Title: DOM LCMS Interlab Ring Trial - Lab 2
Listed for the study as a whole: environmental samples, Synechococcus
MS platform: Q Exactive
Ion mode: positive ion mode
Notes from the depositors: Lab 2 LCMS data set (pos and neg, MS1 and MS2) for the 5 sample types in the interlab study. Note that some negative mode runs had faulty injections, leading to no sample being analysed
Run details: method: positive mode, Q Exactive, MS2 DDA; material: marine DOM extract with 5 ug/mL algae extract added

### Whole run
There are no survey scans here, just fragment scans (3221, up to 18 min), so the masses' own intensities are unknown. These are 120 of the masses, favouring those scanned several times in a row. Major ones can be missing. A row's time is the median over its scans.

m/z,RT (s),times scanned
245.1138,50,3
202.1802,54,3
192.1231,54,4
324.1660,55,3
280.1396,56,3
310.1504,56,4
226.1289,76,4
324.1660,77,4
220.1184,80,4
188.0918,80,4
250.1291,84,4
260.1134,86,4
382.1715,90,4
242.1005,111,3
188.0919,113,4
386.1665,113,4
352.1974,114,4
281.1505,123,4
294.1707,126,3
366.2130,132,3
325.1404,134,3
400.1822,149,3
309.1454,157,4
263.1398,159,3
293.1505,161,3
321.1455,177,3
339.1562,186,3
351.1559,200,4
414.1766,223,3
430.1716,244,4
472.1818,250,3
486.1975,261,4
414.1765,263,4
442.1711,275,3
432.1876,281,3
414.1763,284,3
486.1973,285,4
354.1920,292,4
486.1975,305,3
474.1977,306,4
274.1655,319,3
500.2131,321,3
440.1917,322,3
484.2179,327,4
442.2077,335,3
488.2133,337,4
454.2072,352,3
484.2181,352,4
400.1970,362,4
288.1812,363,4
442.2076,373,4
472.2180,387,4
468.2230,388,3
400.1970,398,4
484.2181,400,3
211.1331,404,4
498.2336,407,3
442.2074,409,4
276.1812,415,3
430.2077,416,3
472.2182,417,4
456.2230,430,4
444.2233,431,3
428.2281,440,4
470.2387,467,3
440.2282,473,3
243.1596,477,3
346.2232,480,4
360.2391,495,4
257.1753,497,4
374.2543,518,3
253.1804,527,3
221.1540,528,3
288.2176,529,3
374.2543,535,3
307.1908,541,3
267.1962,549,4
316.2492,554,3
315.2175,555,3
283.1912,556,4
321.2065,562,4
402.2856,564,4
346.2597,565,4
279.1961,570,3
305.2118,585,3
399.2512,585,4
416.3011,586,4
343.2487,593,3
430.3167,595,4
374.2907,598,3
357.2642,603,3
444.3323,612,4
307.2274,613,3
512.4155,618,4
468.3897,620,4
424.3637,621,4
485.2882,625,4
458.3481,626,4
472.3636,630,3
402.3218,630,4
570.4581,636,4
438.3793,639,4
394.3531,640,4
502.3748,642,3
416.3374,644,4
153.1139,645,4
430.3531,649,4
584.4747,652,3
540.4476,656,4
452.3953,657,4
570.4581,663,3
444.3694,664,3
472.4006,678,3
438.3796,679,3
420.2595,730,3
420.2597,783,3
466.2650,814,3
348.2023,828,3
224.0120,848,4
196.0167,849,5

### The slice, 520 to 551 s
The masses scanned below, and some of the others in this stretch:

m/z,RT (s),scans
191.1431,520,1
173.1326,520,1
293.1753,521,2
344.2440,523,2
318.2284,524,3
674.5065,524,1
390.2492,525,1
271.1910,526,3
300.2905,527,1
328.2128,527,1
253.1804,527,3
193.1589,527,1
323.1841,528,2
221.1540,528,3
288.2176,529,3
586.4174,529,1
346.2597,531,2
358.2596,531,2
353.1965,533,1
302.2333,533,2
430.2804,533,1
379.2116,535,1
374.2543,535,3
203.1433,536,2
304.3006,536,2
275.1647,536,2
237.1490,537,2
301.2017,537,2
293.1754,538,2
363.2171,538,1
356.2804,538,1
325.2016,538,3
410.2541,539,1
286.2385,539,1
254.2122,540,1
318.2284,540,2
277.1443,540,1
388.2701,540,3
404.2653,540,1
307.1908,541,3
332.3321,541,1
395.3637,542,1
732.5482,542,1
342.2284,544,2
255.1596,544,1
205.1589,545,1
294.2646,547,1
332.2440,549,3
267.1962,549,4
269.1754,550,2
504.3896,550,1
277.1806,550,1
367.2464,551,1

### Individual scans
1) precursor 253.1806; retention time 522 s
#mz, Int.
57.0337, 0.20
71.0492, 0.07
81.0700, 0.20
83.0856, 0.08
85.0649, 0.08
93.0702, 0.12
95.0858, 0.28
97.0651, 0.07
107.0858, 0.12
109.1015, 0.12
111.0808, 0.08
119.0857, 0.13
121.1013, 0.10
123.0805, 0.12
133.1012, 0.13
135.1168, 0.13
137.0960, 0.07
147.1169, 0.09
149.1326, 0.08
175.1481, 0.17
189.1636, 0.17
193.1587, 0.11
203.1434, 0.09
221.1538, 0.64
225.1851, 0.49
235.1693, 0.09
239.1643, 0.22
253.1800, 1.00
Composition C15H25O3+; not identified further.
Peak formulas, by exact mass: 57.0337 C3H5O+; 71.0492 C4H7O+; 81.0700 C6H9+; 83.0856 C6H11+; 85.0649 C5H9O+; 93.0702 C7H9+; 95.0858 C7H11+; 97.0651 C6H9O+; 107.0858 C8H11+; 109.1015 C8H13+; 111.0808 C7H11O+; 119.0857 C9H11+; 121.1013 C9H13+; 133.1012 C10H13+; 135.1168 C10H15+; 137.0960 C9H13O+; 147.1169 C11H15+; 149.1326 C11H17+; 175.1481 C13H19+ loss of C2H6O3; 189.1636 C14H21+ loss of CH2O2 + H2O; 193.1587 C13H21O+ loss of C2H4O2; 203.1434 C14H19O+; 221.1538 C14H21O2+ loss of CH4O; 225.1851 C14H25O2+ loss of CO; 235.1693 C15H23O2+ loss of H2O; 239.1643 C14H23O3+ loss of CH2; 253.1800 C15H25O3+ precursor

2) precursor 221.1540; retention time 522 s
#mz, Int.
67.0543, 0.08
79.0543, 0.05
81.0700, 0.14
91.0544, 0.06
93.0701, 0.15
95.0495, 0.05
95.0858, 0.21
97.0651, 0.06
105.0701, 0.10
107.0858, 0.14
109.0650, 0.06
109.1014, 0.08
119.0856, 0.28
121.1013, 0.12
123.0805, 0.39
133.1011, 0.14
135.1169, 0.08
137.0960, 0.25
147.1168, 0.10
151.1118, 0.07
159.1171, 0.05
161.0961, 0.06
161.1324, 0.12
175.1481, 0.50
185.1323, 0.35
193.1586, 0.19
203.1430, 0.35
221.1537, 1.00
Composition C14H21O2+; not identified further.
Peak formulas, by exact mass: 67.0543 C5H7+; 79.0543 C6H7+; 81.0700 C6H9+; 91.0544 C7H7+; 93.0701 C7H9+; 95.0495 C6H7O+; 95.0858 C7H11+; 97.0651 C6H9O+; 105.0701 C8H9+; 107.0858 C8H11+; 109.0650 C7H9O+; 109.1014 C8H13+; 119.0856 C9H11+; 121.1013 C9H13+; 133.1011 C10H13+ loss of C4H8O2; 135.1169 C10H15+ loss of C4H6O2; 137.0960 C9H13O+ loss of C5H8O; 147.1168 C11H15+ loss of C3H6O2; 151.1118 C10H15O+ loss of C4H6O; 159.1171 C12H15+ loss of C2H6O2; 161.0961 C11H13O+ loss of C3H8O; 161.1324 C12H17+ loss of C2H4O2; 175.1481 C13H19+ loss of CH2O2; 185.1323 C14H17+ loss of 2 H2O; 193.1586 C13H21O+ loss of CO; 203.1430 C14H19O+ loss of H2O; 221.1537 C14H21O2+ precursor

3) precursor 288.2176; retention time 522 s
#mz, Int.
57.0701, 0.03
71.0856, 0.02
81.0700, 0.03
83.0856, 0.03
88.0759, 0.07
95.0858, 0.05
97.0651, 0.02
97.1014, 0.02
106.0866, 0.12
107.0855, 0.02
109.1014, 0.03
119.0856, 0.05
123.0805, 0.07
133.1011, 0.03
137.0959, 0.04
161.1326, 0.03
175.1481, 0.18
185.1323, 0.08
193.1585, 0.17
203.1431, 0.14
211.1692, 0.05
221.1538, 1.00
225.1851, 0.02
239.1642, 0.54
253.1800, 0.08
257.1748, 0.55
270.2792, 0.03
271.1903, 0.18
Composition C15H30NO4+; not identified further.
Peak formulas, by exact mass: 95.0858 C7H11+; 119.0856 C9H11+; 137.0959 C9H13O+; 175.1481 C13H19+; 185.1323 C14H17+; 193.1585 C13H21O+; 203.1431 C14H19O+; 211.1692 C13H23O2+ loss of C2H7NO2; 221.1538 C14H21O2+; 239.1642 C14H23O3+; 253.1800 C15H25O3+ loss of H2O + NH3; 257.1748 C14H25O4+ loss of CH5N; 271.1903 C15H27O4+ loss of NH3

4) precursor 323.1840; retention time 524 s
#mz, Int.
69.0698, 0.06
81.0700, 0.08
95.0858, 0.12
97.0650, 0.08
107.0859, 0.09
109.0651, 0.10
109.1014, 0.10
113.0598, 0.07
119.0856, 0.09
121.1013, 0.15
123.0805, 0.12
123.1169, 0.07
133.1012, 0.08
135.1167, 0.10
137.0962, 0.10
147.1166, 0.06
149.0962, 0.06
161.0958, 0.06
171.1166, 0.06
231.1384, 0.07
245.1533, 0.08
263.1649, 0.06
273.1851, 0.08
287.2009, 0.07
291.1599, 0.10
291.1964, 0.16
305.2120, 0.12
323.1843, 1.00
Best ion formula, uncertain: C16H28NaO5+. Another ion of the same compound would help confirm this.
Peak formulas, by exact mass: 69.0698 C5H9+; 81.0700 C6H9+; 95.0858 C7H11+; 97.0650 C6H9O+; 107.0859 C8H11+; 109.0651 C7H9O+; 109.1014 C8H13+; 113.0598 C6H9O2+; 119.0856 C9H11+; 121.1013 C9H13+; 123.1169 C9H15+; 133.1012 C10H13+; 135.1167 C10H15+; 137.0962 C9H13O+; 147.1166 C11H15+; 149.0962 C10H13O+; 161.0958 C11H13O+; 171.1166 C13H15+; 231.1384 C15H19O2+; 245.1533 C16H21O2+; 263.1649 C16H23O3+; 323.1843 C16H28NaO5+ precursor

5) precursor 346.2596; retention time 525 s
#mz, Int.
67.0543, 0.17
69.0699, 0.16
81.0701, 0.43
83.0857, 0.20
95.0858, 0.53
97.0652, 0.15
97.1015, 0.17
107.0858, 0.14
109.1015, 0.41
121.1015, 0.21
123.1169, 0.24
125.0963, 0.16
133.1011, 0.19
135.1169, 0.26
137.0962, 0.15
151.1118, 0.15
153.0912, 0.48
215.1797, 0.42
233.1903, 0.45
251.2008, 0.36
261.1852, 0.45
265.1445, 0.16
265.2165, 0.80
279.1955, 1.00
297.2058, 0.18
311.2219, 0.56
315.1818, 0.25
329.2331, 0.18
Composition C18H36NO5+; not identified further.
Peak formulas, by exact mass: 67.0543 C5H7+; 69.0699 C5H9+; 81.0701 C6H9+; 83.0857 C6H11+; 95.0858 C7H11+; 97.0652 C6H9O+; 97.1015 C7H13+; 107.0858 C8H11+; 109.1015 C8H13+; 121.1015 C9H13+; 123.1169 C9H15+; 125.0963 C8H13O+; 133.1011 C10H13+; 135.1169 C10H15+; 137.0962 C9H13O+; 151.1118 C10H15O+; 153.0912 C9H13O2+; 215.1797 C16H23+; 233.1903 C16H25O+; 251.2008 C16H27O2+; 261.1852 C17H25O2+; 265.2165 C17H29O2+; 279.1955 C17H27O3+; 297.2058 C17H29O4+; 311.2219 C18H31O4+ loss of H2O + NH3; 329.2331 C18H33O5+ loss of NH3

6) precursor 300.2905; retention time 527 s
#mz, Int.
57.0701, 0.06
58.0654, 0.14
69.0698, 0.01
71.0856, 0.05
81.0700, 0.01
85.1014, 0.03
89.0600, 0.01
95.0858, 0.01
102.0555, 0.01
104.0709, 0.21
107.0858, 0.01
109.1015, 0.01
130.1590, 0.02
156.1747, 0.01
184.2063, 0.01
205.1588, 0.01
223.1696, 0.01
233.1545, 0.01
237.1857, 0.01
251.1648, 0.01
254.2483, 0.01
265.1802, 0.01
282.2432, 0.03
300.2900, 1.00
Composition C18H38NO2+; not identified further.
Ranked candidates: laurcetium, CCCCCCCCCCCC[N+](C)(C)CC(=O)OCC as [M]+, p=0.06; carboxymethyl-dimethyl-tetradecylazanium, CCCCCCCCCCCCCC[N+](C)(C)CC(=O)O as [M+H]+, p=0.04; something else, p=0.90
Peak formulas, by exact mass: 57.0701 C4H9+; 58.0654 C3H8N+; 71.0856 C5H11+; 85.1014 C6H13+; 104.0709 C4H10NO2+; 109.1015 C8H13+; 130.1590 C8H20N+; 156.1747 C10H22N+; 300.2900 C18H38NO2+ precursor

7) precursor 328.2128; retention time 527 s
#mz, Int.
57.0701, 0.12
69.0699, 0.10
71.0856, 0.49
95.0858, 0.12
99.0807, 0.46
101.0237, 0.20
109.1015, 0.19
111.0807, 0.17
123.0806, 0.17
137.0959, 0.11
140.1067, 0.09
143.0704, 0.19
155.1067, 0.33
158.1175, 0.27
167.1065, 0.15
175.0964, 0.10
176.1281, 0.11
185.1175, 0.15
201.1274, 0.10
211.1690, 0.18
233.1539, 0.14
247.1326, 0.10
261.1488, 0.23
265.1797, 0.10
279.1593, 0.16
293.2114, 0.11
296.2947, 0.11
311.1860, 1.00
Composition C17H30NO5+; not identified further.
Peak formulas, by exact mass: 57.0701 C4H9+; 69.0699 C5H9+; 71.0856 C5H11+; 95.0858 C7H11+; 99.0807 C6H11O+; 101.0237 C4H5O3+; 109.1015 C8H13+; 111.0807 C7H11O+; 137.0959 C9H13O+; 143.0704 C7H11O3+; 155.1067 C9H15O2+; 158.1175 C8H16NO2+; 167.1065 C10H15O2+; 175.0964 C8H15O4+; 176.1281 C8H18NO3+; 185.1175 C10H17O3+; 201.1274 C14H17O+; 211.1690 C13H23O2+; 233.1539 C15H21O2+; 247.1326 C15H19O3+; 261.1488 C16H21O3+; 265.1797 C16H25O3+ loss of CH5NO2; 279.1593 C16H23O4+; 311.1860 C17H27O5+ loss of NH3

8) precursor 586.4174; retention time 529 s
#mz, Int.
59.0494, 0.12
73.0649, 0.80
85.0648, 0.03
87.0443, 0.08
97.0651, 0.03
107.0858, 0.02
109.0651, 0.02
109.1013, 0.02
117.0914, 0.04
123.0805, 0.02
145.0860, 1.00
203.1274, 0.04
Ion C28H60NO11+, likely [M+NH4]+ of C28H56O11; structure open.
Peak formulas, by exact mass: 59.0494 C3H7O+; 73.0649 C4H9O+; 87.0443 C4H7O2+; 117.0914 C6H13O2+; 145.0860 C7H13O3+; 203.1274 C10H19O4+

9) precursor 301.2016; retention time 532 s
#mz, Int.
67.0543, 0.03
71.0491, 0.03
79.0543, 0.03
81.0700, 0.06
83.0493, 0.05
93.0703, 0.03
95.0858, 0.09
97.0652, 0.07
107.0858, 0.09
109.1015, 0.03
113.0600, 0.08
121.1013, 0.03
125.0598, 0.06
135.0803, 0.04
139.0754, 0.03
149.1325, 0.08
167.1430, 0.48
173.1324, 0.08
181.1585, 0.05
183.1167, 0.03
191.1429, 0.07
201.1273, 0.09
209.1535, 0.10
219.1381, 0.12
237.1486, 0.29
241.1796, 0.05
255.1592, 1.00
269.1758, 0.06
Ion C16H29O5+, likely [M+H]+ of C16H28O5; structure open.
Peak formulas, by exact mass: 81.0700 C6H9+; 83.0493 C5H7O+; 95.0858 C7H11+; 97.0652 C6H9O+; 107.0858 C8H11+; 113.0600 C6H9O2+; 125.0598 C7H9O2+; 135.0803 C9H11O+; 149.1325 C11H17+; 167.1430 C11H19O+; 173.1324 C13H17+; 181.1585 C12H21O+; 191.1429 C13H19O+; 201.1273 C14H17O+; 209.1535 C13H21O2+ loss of C3H8O3; 219.1381 C14H19O2+; 237.1486 C14H21O3+; 241.1796 C14H25O3+ loss of C2H4O2; 255.1592 C14H23O4+ loss of C2H6O; 269.1758 C15H25O4+ loss of CH4O

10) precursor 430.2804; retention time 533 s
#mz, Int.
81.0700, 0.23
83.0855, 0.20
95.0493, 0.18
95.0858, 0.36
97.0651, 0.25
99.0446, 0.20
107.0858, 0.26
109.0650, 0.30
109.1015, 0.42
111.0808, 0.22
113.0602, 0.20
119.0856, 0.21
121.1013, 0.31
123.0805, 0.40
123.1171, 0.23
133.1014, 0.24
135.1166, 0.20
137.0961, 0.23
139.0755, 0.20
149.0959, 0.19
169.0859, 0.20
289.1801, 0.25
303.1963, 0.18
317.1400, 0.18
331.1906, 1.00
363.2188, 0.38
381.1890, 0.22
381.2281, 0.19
Best ion formula, uncertain: C22H40NO7+.
Peak formulas, by exact mass: 81.0700 C6H9+; 83.0855 C6H11+; 95.0493 C6H7O+; 95.0858 C7H11+; 97.0651 C6H9O+; 99.0446 C5H7O2+; 107.0858 C8H11+; 109.0650 C7H9O+; 109.1015 C8H13+; 111.0808 C7H11O+; 113.0602 C6H9O2+; 119.0856 C9H11+; 121.1013 C9H13+; 123.1171 C9H15+; 133.1014 C10H13+; 135.1166 C10H15+; 137.0961 C9H13O+; 139.0755 C8H11O2+; 149.0959 C10H13O+; 169.0859 C9H13O3+; 303.1963 C19H27O3+; 331.1906 C20H27O4+; 381.2281 C21H33O6+

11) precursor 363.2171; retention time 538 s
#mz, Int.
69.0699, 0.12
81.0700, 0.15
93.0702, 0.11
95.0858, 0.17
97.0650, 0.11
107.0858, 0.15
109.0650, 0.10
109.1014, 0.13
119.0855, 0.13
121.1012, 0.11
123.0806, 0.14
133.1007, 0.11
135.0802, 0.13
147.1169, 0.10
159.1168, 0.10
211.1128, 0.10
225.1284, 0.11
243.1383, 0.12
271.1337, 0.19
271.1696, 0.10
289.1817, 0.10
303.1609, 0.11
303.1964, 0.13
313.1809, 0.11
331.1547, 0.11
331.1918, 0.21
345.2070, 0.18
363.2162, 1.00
Composition C21H31O5+; not identified further.
Peak formulas, by exact mass: 69.0699 C5H9+; 81.0700 C6H9+; 93.0702 C7H9+; 95.0858 C7H11+; 97.0650 C6H9O+; 107.0858 C8H11+; 109.0650 C7H9O+; 109.1014 C8H13+; 119.0855 C9H11+; 121.1012 C9H13+; 133.1007 C10H13+; 135.0802 C9H11O+; 147.1169 C11H15+; 159.1168 C12H15+; 243.1383 C16H19O2+; 271.1696 C18H23O2+ loss of C3H8O3; 303.1964 C19H27O3+ loss of C2H4O2; 313.1809 C20H25O3+; 331.1918 C20H27O4+ loss of CH4O; 345.2070 C21H29O4+ loss of H2O; 363.2162 C21H31O5+ precursor

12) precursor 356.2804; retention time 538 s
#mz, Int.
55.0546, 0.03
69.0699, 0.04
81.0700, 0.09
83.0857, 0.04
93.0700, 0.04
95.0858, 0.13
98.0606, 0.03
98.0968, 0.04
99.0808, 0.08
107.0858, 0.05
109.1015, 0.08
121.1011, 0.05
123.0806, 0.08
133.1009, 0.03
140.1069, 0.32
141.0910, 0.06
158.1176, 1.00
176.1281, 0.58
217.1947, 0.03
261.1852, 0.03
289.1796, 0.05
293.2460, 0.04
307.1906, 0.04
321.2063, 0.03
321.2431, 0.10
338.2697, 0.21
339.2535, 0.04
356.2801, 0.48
Composition C20H38NO4+; not identified further.
Peak formulas, by exact mass: 81.0700 C6H9+; 83.0857 C6H11+; 95.0858 C7H11+; 99.0808 C6H11O+; 107.0858 C8H11+; 109.1015 C8H13+; 121.1011 C9H13+; 140.1069 C8H14NO+; 141.0910 C8H13O2+; 158.1176 C8H16NO2+; 176.1281 C8H18NO3+; 321.2431 C20H33O3+ loss of H2O + NH3; 338.2697 C20H36NO3+ loss of H2O; 356.2801 C20H38NO4+ precursor

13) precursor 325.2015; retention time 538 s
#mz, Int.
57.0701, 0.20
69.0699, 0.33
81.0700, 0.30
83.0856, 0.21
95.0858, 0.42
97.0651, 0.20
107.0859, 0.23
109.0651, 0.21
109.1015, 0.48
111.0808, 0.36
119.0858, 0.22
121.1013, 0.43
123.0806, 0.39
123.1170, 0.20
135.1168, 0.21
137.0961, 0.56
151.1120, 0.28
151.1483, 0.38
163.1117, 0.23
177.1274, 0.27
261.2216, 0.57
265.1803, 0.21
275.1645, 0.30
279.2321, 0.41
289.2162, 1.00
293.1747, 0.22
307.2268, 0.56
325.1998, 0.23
Composition C18H29O5+; not identified further. A better scan would help confirm this.
Peak formulas, by exact mass: 57.0701 C4H9+; 69.0699 C5H9+; 81.0700 C6H9+; 83.0856 C6H11+; 95.0858 C7H11+; 97.0651 C6H9O+; 107.0859 C8H11+; 109.0651 C7H9O+; 109.1015 C8H13+; 111.0808 C7H11O+; 119.0858 C9H11+; 121.1013 C9H13+; 123.1170 C9H15+; 135.1168 C10H15+; 137.0961 C9H13O+; 151.1120 C10H15O+; 151.1483 C11H19+; 163.1117 C11H15O+; 177.1274 C12H17O+; 265.1803 C16H25O3+ loss of C2H4O2; 275.1645 C17H23O3+; 293.1747 C17H25O4+ loss of CH4O; 325.1998 C18H29O5+ precursor

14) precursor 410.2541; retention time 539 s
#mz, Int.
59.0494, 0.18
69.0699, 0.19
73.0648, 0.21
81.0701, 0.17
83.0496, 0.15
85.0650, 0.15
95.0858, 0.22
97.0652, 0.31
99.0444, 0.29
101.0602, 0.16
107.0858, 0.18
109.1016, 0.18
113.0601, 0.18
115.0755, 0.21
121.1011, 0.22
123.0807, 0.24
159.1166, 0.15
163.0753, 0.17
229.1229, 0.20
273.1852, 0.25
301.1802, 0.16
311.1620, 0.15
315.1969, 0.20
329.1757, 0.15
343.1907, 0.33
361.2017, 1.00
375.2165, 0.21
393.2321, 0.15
Best ion formula, uncertain: C22H36NO6+.
Peak formulas, by exact mass: 59.0494 C3H7O+; 69.0699 C5H9+; 73.0648 C4H9O+; 81.0701 C6H9+; 83.0496 C5H7O+; 85.0650 C5H9O+; 95.0858 C7H11+; 97.0652 C6H9O+; 99.0444 C5H7O2+; 101.0602 C5H9O2+; 107.0858 C8H11+; 109.1016 C8H13+; 113.0601 C6H9O2+; 115.0755 C6H11O2+; 121.1011 C9H13+; 159.1166 C12H15+; 163.0753 C10H11O2+; 273.1852 C18H25O2+; 301.1802 C19H25O3+; 315.1969 C20H27O3+; 329.1757 C20H25O4+; 343.1907 C21H27O4+; 361.2017 C21H29O5+; 375.2165 C22H31O5+ loss of H2O + NH3

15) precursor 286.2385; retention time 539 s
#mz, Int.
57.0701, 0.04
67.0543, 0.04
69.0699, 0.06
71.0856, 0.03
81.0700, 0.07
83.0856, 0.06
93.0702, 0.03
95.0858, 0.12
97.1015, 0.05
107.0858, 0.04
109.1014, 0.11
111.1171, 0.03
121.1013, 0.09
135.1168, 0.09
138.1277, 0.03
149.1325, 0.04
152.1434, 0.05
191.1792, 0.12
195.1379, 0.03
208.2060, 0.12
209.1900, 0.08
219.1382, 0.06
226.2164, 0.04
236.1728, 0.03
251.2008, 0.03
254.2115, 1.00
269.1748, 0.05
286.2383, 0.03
Ion C16H32NO3+, likely [M+H]+ of C16H31NO3; structure open.
Peak formulas, by exact mass: 57.0701 C4H9+; 67.0543 C5H7+; 69.0699 C5H9+; 81.0700 C6H9+; 83.0856 C6H11+; 95.0858 C7H11+; 97.1015 C7H13+; 107.0858 C8H11+; 109.1014 C8H13+; 121.1013 C9H13+; 135.1168 C10H15+; 152.1434 C10H18N+; 191.1792 C14H23+; 208.2060 C14H26N+ loss of C2H6O3; 209.1900 C14H25O+ loss of C2H7NO2; 226.2164 C14H28NO+ loss of C2H4O2; 254.2115 C15H28NO2+ loss of CH4O; 286.2383 C16H32NO3+ precursor

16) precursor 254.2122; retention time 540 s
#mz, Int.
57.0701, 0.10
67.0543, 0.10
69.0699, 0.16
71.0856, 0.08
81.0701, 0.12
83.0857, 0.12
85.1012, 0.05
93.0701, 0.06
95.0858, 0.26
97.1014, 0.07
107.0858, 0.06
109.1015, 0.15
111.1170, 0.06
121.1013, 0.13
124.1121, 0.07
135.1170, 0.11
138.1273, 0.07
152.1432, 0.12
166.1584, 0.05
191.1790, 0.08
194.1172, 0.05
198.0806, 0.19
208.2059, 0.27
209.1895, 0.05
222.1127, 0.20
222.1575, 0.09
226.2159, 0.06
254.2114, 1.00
Composition C15H28NO2+; not identified further.
Peak formulas, by exact mass: 57.0701 C4H9+; 67.0543 C5H7+; 69.0699 C5H9+; 71.0856 C5H11+; 81.0701 C6H9+; 83.0857 C6H11+; 85.1012 C6H13+; 93.0701 C7H9+; 95.0858 C7H11+; 97.1014 C7H13+; 107.0858 C8H11+; 109.1015 C8H13+; 111.1170 C8H15+; 121.1013 C9H13+; 124.1121 C8H14N+; 135.1170 C10H15+; 138.1273 C9H16N+; 152.1432 C10H18N+; 166.1584 C11H20N+ loss of C4H8O2; 191.1790 C14H23+ loss of CH5NO2; 208.2059 C14H26N+ loss of CH2O2; 209.1895 C14H25O+ loss of CH3NO; 226.2159 C14H28NO+ loss of CO; 254.2114 C15H28NO2+ precursor

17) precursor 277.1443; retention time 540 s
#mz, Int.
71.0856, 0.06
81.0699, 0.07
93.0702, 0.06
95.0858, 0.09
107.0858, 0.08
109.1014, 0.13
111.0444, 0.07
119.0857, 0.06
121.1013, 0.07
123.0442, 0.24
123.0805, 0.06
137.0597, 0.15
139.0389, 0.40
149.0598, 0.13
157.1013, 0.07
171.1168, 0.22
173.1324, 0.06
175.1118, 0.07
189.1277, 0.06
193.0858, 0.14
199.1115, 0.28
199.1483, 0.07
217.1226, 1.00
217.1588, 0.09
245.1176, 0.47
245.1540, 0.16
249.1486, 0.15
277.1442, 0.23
Composition C16H21O4+; not identified further.
Peak formulas, by exact mass: 71.0856 C5H11+; 81.0699 C6H9+; 93.0702 C7H9+; 95.0858 C7H11+; 107.0858 C8H11+; 109.1014 C8H13+; 111.0444 C6H7O2+; 119.0857 C9H11+; 121.1013 C9H13+; 123.0442 C7H7O2+; 137.0597 C8H9O2+; 139.0389 C7H7O3+; 149.0598 C9H9O2+; 157.1013 C12H13+; 171.1168 C13H15+; 173.1324 C13H17+; 175.1118 C12H15O+; 189.1277 C13H17O+ loss of C3H4O3; 193.0858 C11H13O3+ loss of C5H8O; 199.1115 C14H15O+ loss of C2H6O3; 199.1483 C15H19+ loss of CH2O4; 217.1226 C14H17O2+ loss of C2H4O2; 245.1176 C15H17O3+ loss of CH4O; 249.1486 C15H21O3+ loss of CO; 277.1442 C16H21O4+ precursor

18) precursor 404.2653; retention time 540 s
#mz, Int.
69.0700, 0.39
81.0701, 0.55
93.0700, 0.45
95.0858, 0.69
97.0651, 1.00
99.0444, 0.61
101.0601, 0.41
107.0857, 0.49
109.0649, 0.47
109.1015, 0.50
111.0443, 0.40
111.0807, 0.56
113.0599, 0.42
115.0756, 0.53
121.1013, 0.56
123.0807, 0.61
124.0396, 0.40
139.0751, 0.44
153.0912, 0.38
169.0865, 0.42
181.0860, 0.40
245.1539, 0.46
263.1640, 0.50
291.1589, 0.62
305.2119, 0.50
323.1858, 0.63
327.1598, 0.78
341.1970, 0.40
Composition C20H38NO7+; not identified further.
Peak formulas, by exact mass: 69.0700 C5H9+; 81.0701 C6H9+; 93.0700 C7H9+; 95.0858 C7H11+; 97.0651 C6H9O+; 99.0444 C5H7O2+; 101.0601 C5H9O2+; 107.0857 C8H11+; 109.0649 C7H9O+; 109.1015 C8H13+; 111.0443 C6H7O2+; 111.0807 C7H11O+; 113.0599 C6H9O2+; 115.0756 C6H11O2+; 121.1013 C9H13+; 139.0751 C8H11O2+; 153.0912 C9H13O2+; 169.0865 C9H13O3+; 181.0860 C10H13O3+; 291.1589 C17H23O4+; 305.2119 C19H29O3+; 323.1858 C18H27O5+; 341.1970 C18H29O6+

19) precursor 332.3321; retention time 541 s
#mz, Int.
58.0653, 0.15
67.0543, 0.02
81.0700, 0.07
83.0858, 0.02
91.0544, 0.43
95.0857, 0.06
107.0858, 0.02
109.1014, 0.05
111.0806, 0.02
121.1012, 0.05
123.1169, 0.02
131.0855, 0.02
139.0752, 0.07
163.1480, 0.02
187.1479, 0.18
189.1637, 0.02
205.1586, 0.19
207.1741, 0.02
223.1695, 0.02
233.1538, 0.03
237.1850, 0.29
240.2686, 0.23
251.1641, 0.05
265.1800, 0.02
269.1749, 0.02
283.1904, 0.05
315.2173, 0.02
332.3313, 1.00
[M]+ of C23H42N; a weak lead is Benzyl-dimethyl-tetradecylammonium, CCCCCCCCCCCCCC[N+](C)(C)Cc1ccccc1 or something close to it.
Ranked candidates for C23H42N [M]+: Benzyl-dimethyl-tetradecylammonium, CCCCCCCCCCCCCC[N+](C)(C)Cc1ccccc1, p=0.10; something else, p=0.90
Peak formulas, by exact mass: 58.0653 C3H8N+; 67.0543 C5H7+; 81.0700 C6H9+; 83.0858 C6H11+; 91.0544 C7H7+; 95.0857 C7H11+; 107.0858 C8H11+; 109.1014 C8H13+; 121.1012 C9H13+; 123.1169 C9H15+; 163.1480 C12H19+; 189.1637 C14H21+; 240.2686 C16H34N+ loss of C7H8; 332.3313 C23H42N+ precursor

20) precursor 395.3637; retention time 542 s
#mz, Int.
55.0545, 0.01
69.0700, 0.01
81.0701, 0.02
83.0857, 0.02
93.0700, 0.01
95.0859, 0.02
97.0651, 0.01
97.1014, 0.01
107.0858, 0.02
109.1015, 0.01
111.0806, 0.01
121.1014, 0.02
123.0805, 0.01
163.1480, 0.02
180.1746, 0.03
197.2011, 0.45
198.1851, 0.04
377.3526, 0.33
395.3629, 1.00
Best ion formula, uncertain: C24H47N2O2+.
Peak formulas, by exact mass: 180.1746 C12H22N+; 197.2011 C12H25N2+; 198.1851 C12H24NO+; 377.3526 C24H45N2O+ loss of H2O; 395.3629 C24H47N2O2+ precursor

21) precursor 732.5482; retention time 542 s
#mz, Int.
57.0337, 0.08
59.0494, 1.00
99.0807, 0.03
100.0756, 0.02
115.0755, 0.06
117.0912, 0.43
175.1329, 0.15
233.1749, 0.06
[M+NH4]+ of C36H74O13: PPG (12), CC(O)COC(C)COC(C)COC(C)COC(C)COC(C)COC(C)COC(C)COC(C)COC(C)COC(C)COC(C)CO. Likely class: Organooxygen compounds.
Ranked candidates for C36H74O13 [M+NH4]+: PPG (12), CC(O)COC(C)COC(C)COC(C)COC(C)COC(C)COC(C)COC(C)COC(C)COC(C)COC(C)COC(C)CO, p=0.95; something else, p=0.05
Peak formulas, by exact mass: 57.0337 C3H5O+; 59.0494 C3H7O+; 115.0755 C6H11O2+; 117.0912 C6H13O2+; 175.1329 C9H19O3+; 233.1749 C12H25O4+

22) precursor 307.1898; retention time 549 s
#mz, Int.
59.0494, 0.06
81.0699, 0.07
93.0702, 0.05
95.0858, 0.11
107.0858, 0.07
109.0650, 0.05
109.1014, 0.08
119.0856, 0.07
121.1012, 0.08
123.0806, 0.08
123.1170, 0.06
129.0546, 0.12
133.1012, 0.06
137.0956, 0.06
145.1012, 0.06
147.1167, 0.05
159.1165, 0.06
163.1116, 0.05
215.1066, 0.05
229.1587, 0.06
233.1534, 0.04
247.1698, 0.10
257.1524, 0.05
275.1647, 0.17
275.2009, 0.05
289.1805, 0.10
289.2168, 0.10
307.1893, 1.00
Composition C18H27O4+; not identified further. A better scan would help confirm this.
Peak formulas, by exact mass: 59.0494 C3H7O+; 81.0699 C6H9+; 93.0702 C7H9+; 95.0858 C7H11+; 107.0858 C8H11+; 109.0650 C7H9O+; 109.1014 C8H13+; 119.0856 C9H11+; 121.1012 C9H13+; 123.1170 C9H15+; 129.0546 C6H9O3+; 133.1012 C10H13+; 137.0956 C9H13O+; 145.1012 C11H13+; 147.1167 C11H15+; 159.1165 C12H15+; 163.1116 C11H15O+; 229.1587 C16H21O+ loss of C2H6O3; 233.1534 C15H21O2+ loss of C3H6O2; 247.1698 C16H23O2+ loss of C2H4O2; 275.1647 C17H23O3+ loss of CH4O; 289.1805 C18H25O3+ loss of H2O; 307.1893 C18H27O4+ precursor

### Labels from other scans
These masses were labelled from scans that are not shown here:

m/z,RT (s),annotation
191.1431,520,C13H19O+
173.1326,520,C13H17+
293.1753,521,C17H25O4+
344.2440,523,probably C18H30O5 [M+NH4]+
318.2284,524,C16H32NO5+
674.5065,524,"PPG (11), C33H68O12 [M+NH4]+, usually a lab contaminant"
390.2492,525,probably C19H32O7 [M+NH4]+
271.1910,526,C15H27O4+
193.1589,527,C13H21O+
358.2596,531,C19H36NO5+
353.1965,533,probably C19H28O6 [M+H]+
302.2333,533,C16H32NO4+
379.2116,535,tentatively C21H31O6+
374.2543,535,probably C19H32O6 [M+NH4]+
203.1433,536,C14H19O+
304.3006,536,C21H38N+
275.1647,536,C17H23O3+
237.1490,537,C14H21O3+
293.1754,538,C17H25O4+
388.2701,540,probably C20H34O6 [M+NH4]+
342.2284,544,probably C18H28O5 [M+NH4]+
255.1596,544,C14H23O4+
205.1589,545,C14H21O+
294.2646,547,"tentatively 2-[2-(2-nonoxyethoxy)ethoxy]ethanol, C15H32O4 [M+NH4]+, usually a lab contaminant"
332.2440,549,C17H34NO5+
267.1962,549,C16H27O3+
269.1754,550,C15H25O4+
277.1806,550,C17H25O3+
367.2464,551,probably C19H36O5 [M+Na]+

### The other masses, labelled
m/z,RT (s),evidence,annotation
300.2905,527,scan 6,C18H38NO2+
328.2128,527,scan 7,C17H30NO5+
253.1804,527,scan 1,C15H25O3+
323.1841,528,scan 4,tentatively C16H28NaO5+
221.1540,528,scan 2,C14H21O2+
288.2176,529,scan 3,C15H30NO4+
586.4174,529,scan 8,probably C28H56O11 [M+NH4]+
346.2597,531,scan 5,C18H36NO5+
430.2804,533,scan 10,tentatively C22H40NO7+
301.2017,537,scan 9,probably C16H28O5 [M+H]+
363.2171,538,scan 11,C21H31O5+
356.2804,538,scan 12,C20H38NO4+
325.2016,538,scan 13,probably C18H29O5+
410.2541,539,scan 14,tentatively C22H36NO6+
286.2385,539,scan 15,probably C16H31NO3 [M+H]+
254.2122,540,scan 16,C15H28NO2+
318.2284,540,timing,probably [M+NH4]+ of the molecule that gives 301.2017 (C16H28O5)
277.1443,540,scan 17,C16H21O4+
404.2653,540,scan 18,C20H38NO7+
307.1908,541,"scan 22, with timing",probably [M+H-H2O]+ of the molecule that gives 342.2284 (C18H28O5)
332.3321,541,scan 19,"tentatively Benzyl-dimethyl-tetradecylammonium or an isomer, C23H42N [M]+, usually a lab contaminant"
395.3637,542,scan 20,tentatively C24H47N2O2+
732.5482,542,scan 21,"PPG (12), C36H74O13 [M+NH4]+, usually a lab contaminant"
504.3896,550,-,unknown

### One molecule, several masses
- At 537 s, 2 masses probably come from one molecule, C16H28O5: 301.2017 [M+H]+ and 318.2284 [M+NH4]+.
- At 544 s, 2 masses probably come from one molecule, C18H28O5: 342.2284 [M+NH4]+ and 307.1908 [M+H-H2O]+.